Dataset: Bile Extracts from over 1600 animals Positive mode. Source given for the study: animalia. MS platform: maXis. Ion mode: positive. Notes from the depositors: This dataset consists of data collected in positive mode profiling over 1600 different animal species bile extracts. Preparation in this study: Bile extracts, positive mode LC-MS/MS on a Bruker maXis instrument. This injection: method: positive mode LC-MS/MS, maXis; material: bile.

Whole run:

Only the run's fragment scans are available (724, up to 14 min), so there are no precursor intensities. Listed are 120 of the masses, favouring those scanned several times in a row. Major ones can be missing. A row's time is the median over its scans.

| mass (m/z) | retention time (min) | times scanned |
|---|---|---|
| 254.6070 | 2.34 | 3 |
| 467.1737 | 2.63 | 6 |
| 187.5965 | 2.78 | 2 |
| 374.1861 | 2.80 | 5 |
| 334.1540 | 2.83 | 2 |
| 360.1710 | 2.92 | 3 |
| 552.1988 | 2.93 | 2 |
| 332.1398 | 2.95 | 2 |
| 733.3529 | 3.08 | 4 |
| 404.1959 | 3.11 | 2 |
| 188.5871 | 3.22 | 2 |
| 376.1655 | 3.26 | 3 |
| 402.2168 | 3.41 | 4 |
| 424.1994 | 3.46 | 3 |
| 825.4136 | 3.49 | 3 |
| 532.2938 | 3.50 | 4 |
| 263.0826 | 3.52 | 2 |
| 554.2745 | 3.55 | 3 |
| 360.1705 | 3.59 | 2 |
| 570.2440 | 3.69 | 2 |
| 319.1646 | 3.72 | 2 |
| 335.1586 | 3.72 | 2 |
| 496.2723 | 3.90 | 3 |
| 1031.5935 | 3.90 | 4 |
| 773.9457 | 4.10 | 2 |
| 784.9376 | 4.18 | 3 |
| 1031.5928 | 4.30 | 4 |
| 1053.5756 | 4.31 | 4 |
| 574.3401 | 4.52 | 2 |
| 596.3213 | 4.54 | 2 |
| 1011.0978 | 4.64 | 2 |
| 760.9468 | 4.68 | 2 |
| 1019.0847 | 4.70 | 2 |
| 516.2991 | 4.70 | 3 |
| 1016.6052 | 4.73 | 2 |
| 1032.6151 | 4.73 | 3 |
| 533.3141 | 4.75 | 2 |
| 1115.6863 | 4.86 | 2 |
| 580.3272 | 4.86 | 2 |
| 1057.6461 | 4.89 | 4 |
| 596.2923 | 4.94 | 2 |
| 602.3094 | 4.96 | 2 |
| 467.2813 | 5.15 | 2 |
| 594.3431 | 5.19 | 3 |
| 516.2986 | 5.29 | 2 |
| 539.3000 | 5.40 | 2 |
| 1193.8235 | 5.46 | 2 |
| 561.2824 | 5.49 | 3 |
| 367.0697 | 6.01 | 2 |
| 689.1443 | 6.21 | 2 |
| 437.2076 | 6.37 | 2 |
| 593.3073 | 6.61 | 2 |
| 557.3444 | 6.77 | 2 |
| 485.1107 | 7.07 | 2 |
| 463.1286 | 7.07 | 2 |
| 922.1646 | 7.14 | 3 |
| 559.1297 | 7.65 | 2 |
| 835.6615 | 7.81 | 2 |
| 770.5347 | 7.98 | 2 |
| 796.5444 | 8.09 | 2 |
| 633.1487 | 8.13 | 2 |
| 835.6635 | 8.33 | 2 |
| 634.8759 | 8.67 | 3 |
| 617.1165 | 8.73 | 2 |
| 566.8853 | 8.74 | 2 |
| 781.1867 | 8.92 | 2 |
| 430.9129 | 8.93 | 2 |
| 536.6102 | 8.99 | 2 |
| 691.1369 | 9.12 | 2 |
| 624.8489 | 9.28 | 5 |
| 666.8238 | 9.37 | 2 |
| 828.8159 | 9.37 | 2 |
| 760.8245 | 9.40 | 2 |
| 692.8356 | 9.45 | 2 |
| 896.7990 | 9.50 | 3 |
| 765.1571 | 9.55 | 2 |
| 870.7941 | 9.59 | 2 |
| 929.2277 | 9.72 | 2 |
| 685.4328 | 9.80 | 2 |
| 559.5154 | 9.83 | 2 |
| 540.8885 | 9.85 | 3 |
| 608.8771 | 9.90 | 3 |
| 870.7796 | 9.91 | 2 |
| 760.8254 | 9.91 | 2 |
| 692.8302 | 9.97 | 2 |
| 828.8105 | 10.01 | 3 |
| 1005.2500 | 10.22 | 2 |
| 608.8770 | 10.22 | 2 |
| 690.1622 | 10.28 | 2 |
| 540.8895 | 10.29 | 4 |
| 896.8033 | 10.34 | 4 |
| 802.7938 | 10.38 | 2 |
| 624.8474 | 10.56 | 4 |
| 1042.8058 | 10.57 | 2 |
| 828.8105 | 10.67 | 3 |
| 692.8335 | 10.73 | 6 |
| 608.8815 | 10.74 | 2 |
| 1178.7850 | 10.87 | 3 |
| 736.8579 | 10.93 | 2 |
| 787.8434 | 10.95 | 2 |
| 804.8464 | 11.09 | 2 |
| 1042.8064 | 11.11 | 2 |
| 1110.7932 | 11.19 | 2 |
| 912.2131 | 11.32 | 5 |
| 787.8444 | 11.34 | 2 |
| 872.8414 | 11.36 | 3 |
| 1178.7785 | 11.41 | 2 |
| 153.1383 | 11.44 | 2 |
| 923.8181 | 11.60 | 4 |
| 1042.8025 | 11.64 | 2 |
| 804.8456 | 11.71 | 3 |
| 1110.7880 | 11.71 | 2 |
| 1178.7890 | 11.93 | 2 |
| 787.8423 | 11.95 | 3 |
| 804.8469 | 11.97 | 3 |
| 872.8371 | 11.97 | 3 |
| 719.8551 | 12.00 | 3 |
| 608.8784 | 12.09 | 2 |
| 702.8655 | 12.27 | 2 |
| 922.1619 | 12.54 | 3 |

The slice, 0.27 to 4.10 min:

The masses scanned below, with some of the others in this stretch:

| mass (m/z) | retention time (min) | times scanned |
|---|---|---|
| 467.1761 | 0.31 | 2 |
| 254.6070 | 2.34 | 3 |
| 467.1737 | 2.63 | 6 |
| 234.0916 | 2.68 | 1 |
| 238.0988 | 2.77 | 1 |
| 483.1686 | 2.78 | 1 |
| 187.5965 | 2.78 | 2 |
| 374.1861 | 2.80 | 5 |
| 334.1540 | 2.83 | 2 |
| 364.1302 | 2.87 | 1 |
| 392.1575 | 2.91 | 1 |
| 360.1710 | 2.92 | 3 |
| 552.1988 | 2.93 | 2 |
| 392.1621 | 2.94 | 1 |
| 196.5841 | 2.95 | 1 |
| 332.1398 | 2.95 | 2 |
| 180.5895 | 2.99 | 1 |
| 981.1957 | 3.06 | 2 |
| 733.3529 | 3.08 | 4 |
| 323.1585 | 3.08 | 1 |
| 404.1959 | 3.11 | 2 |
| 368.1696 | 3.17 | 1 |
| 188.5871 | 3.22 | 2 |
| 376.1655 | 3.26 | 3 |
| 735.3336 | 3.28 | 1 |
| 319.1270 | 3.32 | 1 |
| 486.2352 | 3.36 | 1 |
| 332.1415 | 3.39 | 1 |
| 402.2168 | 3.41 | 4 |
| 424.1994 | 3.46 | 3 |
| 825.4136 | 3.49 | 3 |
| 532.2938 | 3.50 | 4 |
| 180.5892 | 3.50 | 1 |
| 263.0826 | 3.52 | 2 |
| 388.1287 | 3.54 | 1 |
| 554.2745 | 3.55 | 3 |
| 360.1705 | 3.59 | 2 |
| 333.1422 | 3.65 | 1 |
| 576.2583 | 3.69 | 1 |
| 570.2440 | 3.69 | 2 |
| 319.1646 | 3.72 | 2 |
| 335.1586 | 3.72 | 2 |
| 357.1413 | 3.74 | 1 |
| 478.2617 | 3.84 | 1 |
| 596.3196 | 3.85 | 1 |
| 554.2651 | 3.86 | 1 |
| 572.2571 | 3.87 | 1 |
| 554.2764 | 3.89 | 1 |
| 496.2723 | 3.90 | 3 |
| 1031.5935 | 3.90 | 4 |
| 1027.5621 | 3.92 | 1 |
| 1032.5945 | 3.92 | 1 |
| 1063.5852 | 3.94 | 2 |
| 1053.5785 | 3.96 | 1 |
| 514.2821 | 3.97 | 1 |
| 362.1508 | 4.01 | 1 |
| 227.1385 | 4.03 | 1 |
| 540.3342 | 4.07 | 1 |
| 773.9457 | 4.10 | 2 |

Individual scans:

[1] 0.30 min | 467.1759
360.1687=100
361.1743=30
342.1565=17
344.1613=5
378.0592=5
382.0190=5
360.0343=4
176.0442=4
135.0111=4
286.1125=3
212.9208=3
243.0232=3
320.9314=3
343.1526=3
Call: Likely formula C21H27FN4O5S ([M+H]+, ion C21H28FN4O5S+).
Chance of each structure for C21H27FN4O5S [M+H]+: CCN1CCN(c2cc3c(cc2F)c(=O)c(C(=O)NCCS(=O)(=O)O)cn3C2CC2)CC1 (in silico), p=17% | something else, p=83%
Peaks: 360.1687 = C19H23FN3O3+

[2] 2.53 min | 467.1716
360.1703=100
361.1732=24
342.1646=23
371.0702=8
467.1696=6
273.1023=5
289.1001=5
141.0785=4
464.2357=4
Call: Likely formula C21H27FN4O5S ([M+H]+, ion C21H28FN4O5S+).
Chance of each structure for C21H27FN4O5S [M+H]+: CCN1CCN(c2cc3c(cc2F)c(=O)c(C(=O)NCCS(=O)(=O)O)cn3C2CC2)CC1 (in silico), p=17% | something else, p=83%

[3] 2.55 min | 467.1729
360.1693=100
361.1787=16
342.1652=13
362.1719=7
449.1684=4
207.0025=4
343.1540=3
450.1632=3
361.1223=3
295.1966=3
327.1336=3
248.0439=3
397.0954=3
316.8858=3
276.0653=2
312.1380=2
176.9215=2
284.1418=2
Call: Likely formula C21H27FN4O5S ([M+H]+, ion C21H28FN4O5S+).
Chance of each structure for C21H27FN4O5S [M+H]+: CCN1CCN(c2cc3c(cc2F)c(=O)c(C(=O)NCCS(=O)(=O)O)cn3C2CC2)CC1 (in silico), p=17% | something else, p=83%
Peaks: 342.1652 = C16H25FN3O2S+ | 360.1693 = C19H23FN3O3+

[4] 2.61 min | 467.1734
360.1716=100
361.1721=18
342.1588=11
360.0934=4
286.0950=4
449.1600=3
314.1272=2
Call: Likely formula C21H27FN4O5S ([M+H]+, ion C21H28FN4O5S+).
Chance of each structure for C21H27FN4O5S [M+H]+: CCN1CCN(c2cc3c(cc2F)c(=O)c(C(=O)NCCS(=O)(=O)O)cn3C2CC2)CC1 (in silico), p=17% | something else, p=83%
Peaks: 342.1588 = C19H21FN3O2+

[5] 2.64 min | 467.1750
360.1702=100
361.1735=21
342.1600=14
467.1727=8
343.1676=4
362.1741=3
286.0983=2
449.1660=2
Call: Likely formula C21H27FN4O5S ([M+H]+, ion C21H28FN4O5S+).
Chance of each structure for C21H27FN4O5S [M+H]+: CCN1CCN(c2cc3c(cc2F)c(=O)c(C(=O)NCCS(=O)(=O)O)cn3C2CC2)CC1 (in silico), p=17% | something else, p=83%

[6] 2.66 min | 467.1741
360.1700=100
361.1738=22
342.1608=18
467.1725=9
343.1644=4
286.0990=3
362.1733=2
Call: Likely formula C21H27FN4O5S ([M+H]+, ion C21H28FN4O5S+).
Chance of each structure for C21H27FN4O5S [M+H]+: CCN1CCN(c2cc3c(cc2F)c(=O)c(C(=O)NCCS(=O)(=O)O)cn3C2CC2)CC1 (in silico), p=17% | something else, p=83%

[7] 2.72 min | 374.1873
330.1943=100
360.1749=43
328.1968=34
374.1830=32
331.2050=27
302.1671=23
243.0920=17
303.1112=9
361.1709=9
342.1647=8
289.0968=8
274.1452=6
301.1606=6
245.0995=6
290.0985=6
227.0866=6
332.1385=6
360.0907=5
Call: Likely formula C20H24FN3O3 ([M+H]+, ion C20H25FN3O3+). This scan alone may not settle the call.
Peaks: 227.0866 = C15H12FO+ | 289.0968 = C15H14FN2O3+ (loss of C5H11N) | 301.1606 = C19H22FO2+ (loss of CH3N3O) | 303.1112 = C16H16FN2O3+ (loss of C4H9N) | 330.1943 = C19H25FN3O+ (loss of CO2) | 332.1385 = C17H19FN3O3+ (loss of C3H6) | 374.1830 = C20H25FN3O3+ (precursor)

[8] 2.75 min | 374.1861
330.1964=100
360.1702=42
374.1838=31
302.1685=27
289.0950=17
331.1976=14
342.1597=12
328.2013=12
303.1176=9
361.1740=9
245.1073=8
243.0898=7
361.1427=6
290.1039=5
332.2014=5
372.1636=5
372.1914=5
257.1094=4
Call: Likely formula C20H24FN3O3 ([M+H]+, ion C20H25FN3O3+).
Peaks: 243.0898 = C17H11N2+ | 289.0950 = C15H14FN2O3+ (loss of C5H11N) | 302.1685 = C19H23FO2+• | 330.1964 = C19H25FN3O+ (loss of CO2) | 342.1597 = C19H21FN3O2+ (loss of CH4O) | 360.1702 = C19H23FN3O3+ (loss of CH2) | 374.1838 = C20H25FN3O3+ (precursor)

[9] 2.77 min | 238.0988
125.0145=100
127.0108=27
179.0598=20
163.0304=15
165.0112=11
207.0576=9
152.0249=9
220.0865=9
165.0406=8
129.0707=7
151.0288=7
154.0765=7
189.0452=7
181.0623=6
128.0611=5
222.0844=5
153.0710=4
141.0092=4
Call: The ion is C13H17ClNO+. Class: Benzene and substituted derivatives.
Peaks: 125.0145 = C7H6Cl+ | 141.0092 = C7H6ClO+ (loss of C6H11N) | 152.0249 = C8H7ClN+ (loss of C5H10O) | 163.0304 = C10H8Cl+ (loss of C3H9NO) | 189.0452 = C12H10Cl+ | 207.0576 = C12H12ClO+ (loss of CH5N) | 220.0865 = C13H15ClN+ (loss of H2O)

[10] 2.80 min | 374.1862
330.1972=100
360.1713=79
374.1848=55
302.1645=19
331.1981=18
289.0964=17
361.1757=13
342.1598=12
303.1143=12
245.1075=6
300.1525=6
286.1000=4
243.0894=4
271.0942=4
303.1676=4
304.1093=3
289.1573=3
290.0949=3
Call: Likely formula C20H24FN3O3 ([M+H]+, ion C20H25FN3O3+).
Peaks: 243.0894 = C17H11N2+ | 289.0964 = C15H14FN2O3+ (loss of C5H11N) | 303.1143 = C16H16FN2O3+ (loss of C4H9N) | 330.1972 = C19H25FN3O+ (loss of CO2) | 342.1598 = C19H21FN3O2+ (loss of CH4O) | 360.1713 = C19H23FN3O3+ (loss of CH2) | 374.1848 = C20H25FN3O3+ (precursor)

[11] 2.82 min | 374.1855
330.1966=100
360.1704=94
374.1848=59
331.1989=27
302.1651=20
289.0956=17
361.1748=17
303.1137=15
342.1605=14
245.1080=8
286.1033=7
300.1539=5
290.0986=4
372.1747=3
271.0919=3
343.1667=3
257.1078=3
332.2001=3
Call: Likely formula C20H24FN3O3 ([M+H]+, ion C20H25FN3O3+).
Peaks: 289.0956 = C15H14FN2O3+ (loss of C5H11N) | 303.1137 = C16H16FN2O3+ (loss of C4H9N) | 330.1966 = C19H25FN3O+ (loss of CO2) | 342.1605 = C19H21FN3O2+ (loss of CH4O) | 360.1704 = C19H23FN3O3+ (loss of CH2) | 374.1848 = C20H25FN3O3+ (precursor)

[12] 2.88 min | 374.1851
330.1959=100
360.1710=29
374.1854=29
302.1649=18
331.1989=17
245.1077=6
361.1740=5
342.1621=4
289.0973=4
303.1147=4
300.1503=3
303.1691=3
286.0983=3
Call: Likely formula C20H24FN3O3 ([M+H]+, ion C20H25FN3O3+).
Peaks: 289.0973 = C15H14FN2O3+ (loss of C5H11N) | 330.1959 = C19H25FN3O+ (loss of CO2) | 342.1621 = C19H21FN3O2+ (loss of CH4O) | 360.1710 = C19H23FN3O3+ (loss of CH2) | 374.1854 = C20H25FN3O3+ (precursor)

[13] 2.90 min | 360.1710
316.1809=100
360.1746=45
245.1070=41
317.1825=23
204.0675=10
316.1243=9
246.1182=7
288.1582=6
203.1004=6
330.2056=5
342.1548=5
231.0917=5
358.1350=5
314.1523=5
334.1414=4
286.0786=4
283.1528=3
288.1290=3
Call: Tentatively Enrofloxacin, CCN1CCN(c2cc3c(cc2F)c(=O)c(C(=O)O)cn3C2CC2)CC1 (C19H22FN3O3, [M+H]+). This scan alone may not settle the call.
Chance of each structure for C19H22FN3O3 [M+H]+: Enrofloxacin, CCN1CCN(c2cc3c(cc2F)c(=O)c(C(=O)O)cn3C2CC2)CC1, p=54% | Grepafloxacin, Cc1c(F)c(N2CCNC(C)C2)cc2c1c(=O)c(C(=O)O)cn2C1CC1, p=17% | something else, p=29%
Peaks: 204.0675 = C11H9FN2O+• | 288.1582 = C17H22NO3+ (loss of C2HFN2) | 316.1809 = C18H23FN3O+ (loss of CO2)

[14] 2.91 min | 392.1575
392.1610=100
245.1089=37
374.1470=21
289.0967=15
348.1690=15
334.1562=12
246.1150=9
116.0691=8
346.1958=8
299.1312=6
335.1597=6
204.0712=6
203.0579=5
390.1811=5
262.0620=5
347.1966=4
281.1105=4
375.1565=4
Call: Losses from the precursor: H2O to 374.1470, CO2 to 348.1690. By mass alone: 116.0691 C5H10NO2+.

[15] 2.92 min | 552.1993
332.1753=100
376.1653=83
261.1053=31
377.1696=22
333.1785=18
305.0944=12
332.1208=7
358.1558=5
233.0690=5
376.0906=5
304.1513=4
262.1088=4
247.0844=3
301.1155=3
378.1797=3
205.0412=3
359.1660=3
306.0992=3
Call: Tentative composition C25H31FN3O10+. Class: Quinolines and derivatives.
Chance of each structure for C25H30FN3O10 [M+H]+: CCN1CCN(c2c(F)cc3c(=O)c(C(=O)OC4OC(C(=O)O)C(O)C(O)C4O)cn4c3c2OCC4C)CC1 (in silico), p=13% | something else, p=87%
Peaks: 233.0690 = C15H9N2O+ | 305.0944 = C11H17N2O8+ | 376.0906 = C17H15FN3O6+ | 376.1653 = C19H23FN3O4+

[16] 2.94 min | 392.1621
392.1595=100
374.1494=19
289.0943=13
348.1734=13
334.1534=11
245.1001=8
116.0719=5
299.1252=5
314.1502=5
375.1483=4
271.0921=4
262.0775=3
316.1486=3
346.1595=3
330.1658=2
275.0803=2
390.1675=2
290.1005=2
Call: Losses from the precursor: H2O to 374.1494, CO2 to 348.1734.

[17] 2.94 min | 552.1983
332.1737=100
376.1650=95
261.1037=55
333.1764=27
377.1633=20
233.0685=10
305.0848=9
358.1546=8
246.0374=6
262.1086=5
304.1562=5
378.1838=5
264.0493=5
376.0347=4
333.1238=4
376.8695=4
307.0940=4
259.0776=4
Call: Tentative composition C25H31FN3O10+. Class: Quinolines and derivatives.
Chance of each structure for C25H30FN3O10 [M+H]+: CCN1CCN(c2c(F)cc3c(=O)c(C(=O)OC4OC(C(=O)O)C(O)C(O)C4O)cn4c3c2OCC4C)CC1 (in silico), p=13% | something else, p=87%
Peaks: 261.1037 = C14H14FN2O2+ | 333.1238 = C17H18FN2O4+ | 376.1650 = C19H23FN3O4+ | 377.1633 = C23H22FN2O2+

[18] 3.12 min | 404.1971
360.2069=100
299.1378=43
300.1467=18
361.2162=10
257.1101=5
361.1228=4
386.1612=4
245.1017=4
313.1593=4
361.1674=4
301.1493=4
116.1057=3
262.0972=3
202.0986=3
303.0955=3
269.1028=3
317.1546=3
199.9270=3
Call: Tentative composition C21H27FN3O4+. Class: Quinolines and derivatives.
Chance of each structure for C21H26FN3O4 [M+H]+: premafloxacin, CNC(C)C1CCN(c2c(F)cc3c(=O)c(C(=O)O)cn(C4CC4)c3c2OC)C1, p=32% | something else, p=68%
Peaks: 313.1593 = C20H22FO2+ (loss of CH5N3O2) | 360.2069 = C20H27FN3O2+ (loss of CO2)

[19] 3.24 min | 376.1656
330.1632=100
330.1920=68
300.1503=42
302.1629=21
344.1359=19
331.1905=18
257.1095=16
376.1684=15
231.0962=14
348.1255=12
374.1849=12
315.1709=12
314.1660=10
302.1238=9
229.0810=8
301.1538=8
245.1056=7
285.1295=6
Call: The ion is C19H23FN3O4+. This scan alone may not settle the call.

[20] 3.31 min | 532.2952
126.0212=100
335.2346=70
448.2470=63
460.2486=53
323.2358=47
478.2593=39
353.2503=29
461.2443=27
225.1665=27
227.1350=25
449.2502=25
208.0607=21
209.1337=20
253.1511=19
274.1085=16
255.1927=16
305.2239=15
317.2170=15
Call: Likely formula C26H45NO8S ([M+H]+, ion C26H46NO8S+). Class: Steroids and steroid derivatives.
Chance of each structure for C26H45NO8S [M+H]+: CC(CCC(=O)NCCS(=O)(=O)O)C1CCC2C3C(O)CC4C(O)C(O)CCC4(C)C3CC(O)C12C, p=8% | CC(CCC(=O)NCCS(=O)(=O)O)C1CCC2(O)C3C(O)CC4CC(O)CC(O)C4(C)C3CCC12C, p=5% | something else, p=87%
Peaks: 126.0212 = C2H8NO3S+ | 208.0607 = C10H10NO4+ | 209.1337 = C13H21S+ | 225.1665 = C14H25S+ | 255.1927 = C15H27O3+ | 274.1085 = C12H20NO4S+ | 305.2239 = C23H29+ | 323.2358 = C23H31O+ | 335.2346 = C24H31O+ | 460.2486 = C26H38NO4S+ | 461.2443 = C22H39NO7S+• | 478.2593 = C26H40NO5S+ (loss of 3 H2O)

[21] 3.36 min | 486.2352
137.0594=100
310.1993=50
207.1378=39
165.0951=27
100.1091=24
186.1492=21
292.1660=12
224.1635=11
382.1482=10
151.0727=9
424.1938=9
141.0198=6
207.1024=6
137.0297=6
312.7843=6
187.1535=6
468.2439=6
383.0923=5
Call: Likely formula C23H35NO10 ([M+H]+, ion C23H36NO10+).
Peaks: 137.0594 = C8H9O2+ | 186.1492 = C10H20NO2+ | 207.1378 = C13H19O2+ | 224.1635 = C13H22NO2+ | 292.1660 = C17H24O4+• | 310.1993 = C17H28NO4+ | 382.1482 = C18H24NO8+ | 424.1938 = C21H30NO8+ (loss of C2H6O2)

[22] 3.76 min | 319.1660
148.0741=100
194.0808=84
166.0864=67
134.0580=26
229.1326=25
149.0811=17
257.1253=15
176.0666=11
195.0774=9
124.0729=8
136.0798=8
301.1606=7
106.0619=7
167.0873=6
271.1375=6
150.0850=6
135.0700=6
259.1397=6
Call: Likely formula C17H22N2O4 ([M+H]+, ion C17H23N2O4+).
Peaks: 148.0741 = C9H10NO+ | 149.0811 = C6H13O4+ | 166.0864 = C9H12NO2+ | 194.0808 = C10H12NO3+ | 229.1326 = C14H17N2O+ (loss of C3H6O3) | 257.1253 = C15H17N2O2+ (loss of C2H6O2)

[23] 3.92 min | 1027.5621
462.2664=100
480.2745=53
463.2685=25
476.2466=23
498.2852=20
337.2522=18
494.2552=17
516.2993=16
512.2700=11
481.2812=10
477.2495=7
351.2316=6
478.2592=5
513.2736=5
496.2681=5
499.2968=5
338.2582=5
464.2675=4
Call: Tentative composition C52H87N2O14S2+. Class: Steroids and steroid derivatives.
Peaks: 464.2675 = C22H42NO7S+

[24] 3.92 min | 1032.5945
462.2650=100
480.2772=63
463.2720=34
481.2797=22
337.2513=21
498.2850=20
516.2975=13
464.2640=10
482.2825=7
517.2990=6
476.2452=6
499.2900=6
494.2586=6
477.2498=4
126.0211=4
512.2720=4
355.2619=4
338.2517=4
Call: Tentative composition C52H91N2O14S2+. The selected precursor is its M+1 isotope peak.

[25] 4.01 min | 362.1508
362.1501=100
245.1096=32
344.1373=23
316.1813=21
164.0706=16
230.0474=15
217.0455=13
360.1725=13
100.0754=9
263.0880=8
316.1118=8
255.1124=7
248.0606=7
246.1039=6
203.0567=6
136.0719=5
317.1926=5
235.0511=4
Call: Tentative composition C18H21FN3O4+. Class: Quinolines and derivatives.
Chance of each structure for C18H20FN3O4 [M+H]+: O=C(O)c1cn(C2CC2)c2cc(N3CCNC(CO)C3)c(F)cc2c1=O (in silico), p=10% | COc1c(N2CCNCC2)c(F)cc2c(=O)c(C(=O)O)cn(C3CC3)c12, p=4% | CC(=O)CNCCNc1cc2c(cc1F)c(=O)c(C(=O)O)cn2C1CC1, p=4% | something else, p=82%
Peaks: 100.0754 = C5H10NO+ | 136.0719 = C3H10N3O3+ | 235.0511 = C11H8FN2O3+ | 248.0606 = C15H7FN3+ | 263.0880 = C12H13N3O4+• | 344.1373 = C18H19FN3O3+ (loss of H2O) | 362.1501 = C18H21FN3O4+ (precursor)

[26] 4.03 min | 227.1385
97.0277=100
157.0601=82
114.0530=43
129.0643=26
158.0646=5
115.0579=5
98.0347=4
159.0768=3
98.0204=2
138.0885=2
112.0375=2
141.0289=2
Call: Tentatively pentobarbital, CCCC(C)C1(CC)C(=O)NC(=O)NC1=O (C11H18N2O3, [M+H]+). Class: Azolidines.
Chance of each structure for C11H18N2O3 [M+H]+: pentobarbital, CCCC(C)C1(CC)C(=O)NC(=O)NC1=O, p=58% | 5-ethyl-5-pentan-3-yl-1,3-diazinane-2,4,6-trione, CCC(CC)C1(CC)C(=O)NC(=O)NC1=O, p=6% | Amobarbital, CCC1(CCC(C)C)C(=O)N=C(O)NC1=O, p=6% | 5-ethyl-1-pentan-2-yl-1,3-diazinane-2,4,6-trione, CCCC(C)N1C(=O)NC(=O)C(CC)C1=O, p=5% | something else, p=25%
Peaks: 97.0277 = C5H5O2+ | 129.0643 = C5H9N2O2+ (loss of C6H10O) | 157.0601 = C6H9N2O3+ (loss of C5H10)

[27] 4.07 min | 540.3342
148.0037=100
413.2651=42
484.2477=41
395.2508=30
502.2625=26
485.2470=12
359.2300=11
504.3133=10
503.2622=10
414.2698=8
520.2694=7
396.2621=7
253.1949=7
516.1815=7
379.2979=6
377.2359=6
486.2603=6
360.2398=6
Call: Tentative composition C29H50NO6S+. This ion alone may not settle the call.

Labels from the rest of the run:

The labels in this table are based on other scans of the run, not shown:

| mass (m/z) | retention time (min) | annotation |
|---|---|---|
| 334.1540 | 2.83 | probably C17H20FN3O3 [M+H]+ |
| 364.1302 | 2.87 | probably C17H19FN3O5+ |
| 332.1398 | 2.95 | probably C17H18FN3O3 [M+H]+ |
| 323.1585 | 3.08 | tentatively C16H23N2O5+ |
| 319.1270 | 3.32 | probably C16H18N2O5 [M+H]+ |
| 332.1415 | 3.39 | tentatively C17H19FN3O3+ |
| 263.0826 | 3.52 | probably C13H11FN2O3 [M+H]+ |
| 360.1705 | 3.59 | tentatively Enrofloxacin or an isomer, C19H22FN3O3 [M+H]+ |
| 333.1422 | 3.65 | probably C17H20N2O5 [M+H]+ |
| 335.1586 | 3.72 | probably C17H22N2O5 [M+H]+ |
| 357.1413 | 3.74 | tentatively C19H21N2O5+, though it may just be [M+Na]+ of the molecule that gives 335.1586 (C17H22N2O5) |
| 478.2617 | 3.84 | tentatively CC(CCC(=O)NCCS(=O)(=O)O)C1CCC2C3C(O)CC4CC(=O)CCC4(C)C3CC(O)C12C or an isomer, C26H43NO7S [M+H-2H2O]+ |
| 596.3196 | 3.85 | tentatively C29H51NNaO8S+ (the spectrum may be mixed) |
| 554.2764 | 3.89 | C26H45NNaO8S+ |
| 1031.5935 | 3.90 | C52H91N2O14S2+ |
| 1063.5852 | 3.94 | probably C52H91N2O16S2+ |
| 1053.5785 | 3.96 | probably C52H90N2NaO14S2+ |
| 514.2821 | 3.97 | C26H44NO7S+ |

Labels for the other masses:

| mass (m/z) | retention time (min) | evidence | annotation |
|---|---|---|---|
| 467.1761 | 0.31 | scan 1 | probably C21H27FN4O5S [M+H]+ |
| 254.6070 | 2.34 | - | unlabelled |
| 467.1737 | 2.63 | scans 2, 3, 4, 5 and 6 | probably C21H27FN4O5S [M+H]+ |
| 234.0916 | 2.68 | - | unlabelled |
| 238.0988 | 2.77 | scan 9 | C13H17ClNO+ |
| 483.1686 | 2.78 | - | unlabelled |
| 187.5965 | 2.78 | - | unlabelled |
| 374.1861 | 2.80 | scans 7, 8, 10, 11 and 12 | probably C20H24FN3O3 [M+H]+ |
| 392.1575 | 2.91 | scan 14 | unlabelled |
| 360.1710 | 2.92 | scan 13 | tentatively Enrofloxacin, C19H22FN3O3 [M+H]+ |
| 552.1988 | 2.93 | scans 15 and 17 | tentatively C25H31FN3O10+ |
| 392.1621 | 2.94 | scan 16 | unlabelled |
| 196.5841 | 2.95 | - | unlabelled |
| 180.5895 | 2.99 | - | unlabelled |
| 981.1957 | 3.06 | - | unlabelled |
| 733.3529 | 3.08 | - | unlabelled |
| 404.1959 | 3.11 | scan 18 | tentatively C21H27FN3O4+ |
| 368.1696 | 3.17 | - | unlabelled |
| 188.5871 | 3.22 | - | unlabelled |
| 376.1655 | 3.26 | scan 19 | probably C19H23FN3O4+ |
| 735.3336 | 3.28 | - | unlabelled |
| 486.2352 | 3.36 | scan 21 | probably C23H35NO10 [M+H]+ |
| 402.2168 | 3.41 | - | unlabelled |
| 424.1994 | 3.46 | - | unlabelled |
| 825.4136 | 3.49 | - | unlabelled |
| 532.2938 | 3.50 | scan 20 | probably C26H45NO8S [M+H]+ |
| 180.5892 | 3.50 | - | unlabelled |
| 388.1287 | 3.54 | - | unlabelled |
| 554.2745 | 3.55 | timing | probably [M+Na]+ of the molecule that gives 532.2938 (C26H45NO8S) |
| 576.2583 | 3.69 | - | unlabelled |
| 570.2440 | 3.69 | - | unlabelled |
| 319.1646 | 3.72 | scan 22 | probably C17H22N2O4 [M+H]+ |
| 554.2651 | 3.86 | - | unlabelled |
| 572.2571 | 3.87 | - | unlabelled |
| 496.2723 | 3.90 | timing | probably [M+H-H2O]+ of the molecule that gives 478.2617 (C26H43NO7S) |
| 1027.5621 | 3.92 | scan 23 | tentatively C52H87N2O14S2+ |
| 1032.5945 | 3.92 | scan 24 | perhaps an isotope peak of C52H91N2O14S2+ |
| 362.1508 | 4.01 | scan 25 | tentatively C18H21FN3O4+ |
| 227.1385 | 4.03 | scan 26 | tentatively pentobarbital, C11H18N2O3 [M+H]+ |
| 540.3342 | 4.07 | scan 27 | tentatively C29H50NO6S+ |
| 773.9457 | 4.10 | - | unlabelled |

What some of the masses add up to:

- At 3.50 min, 2 masses probably come from one molecule, C26H45NO8S: 532.2938 [M+H]+ and 554.2745 [M+Na]+.
- At 3.84 min, 2 masses probably come from one molecule, tentatively CC(CCC(=O)NCCS(=O)(=O)O)C1CCC2C3C(O)CC4CC(=O)CCC4(C)C3CC(O)C12C or an isomer (C26H43NO7S): 478.2617 [M+H-2H2O]+ and 496.2723 [M+H-H2O]+.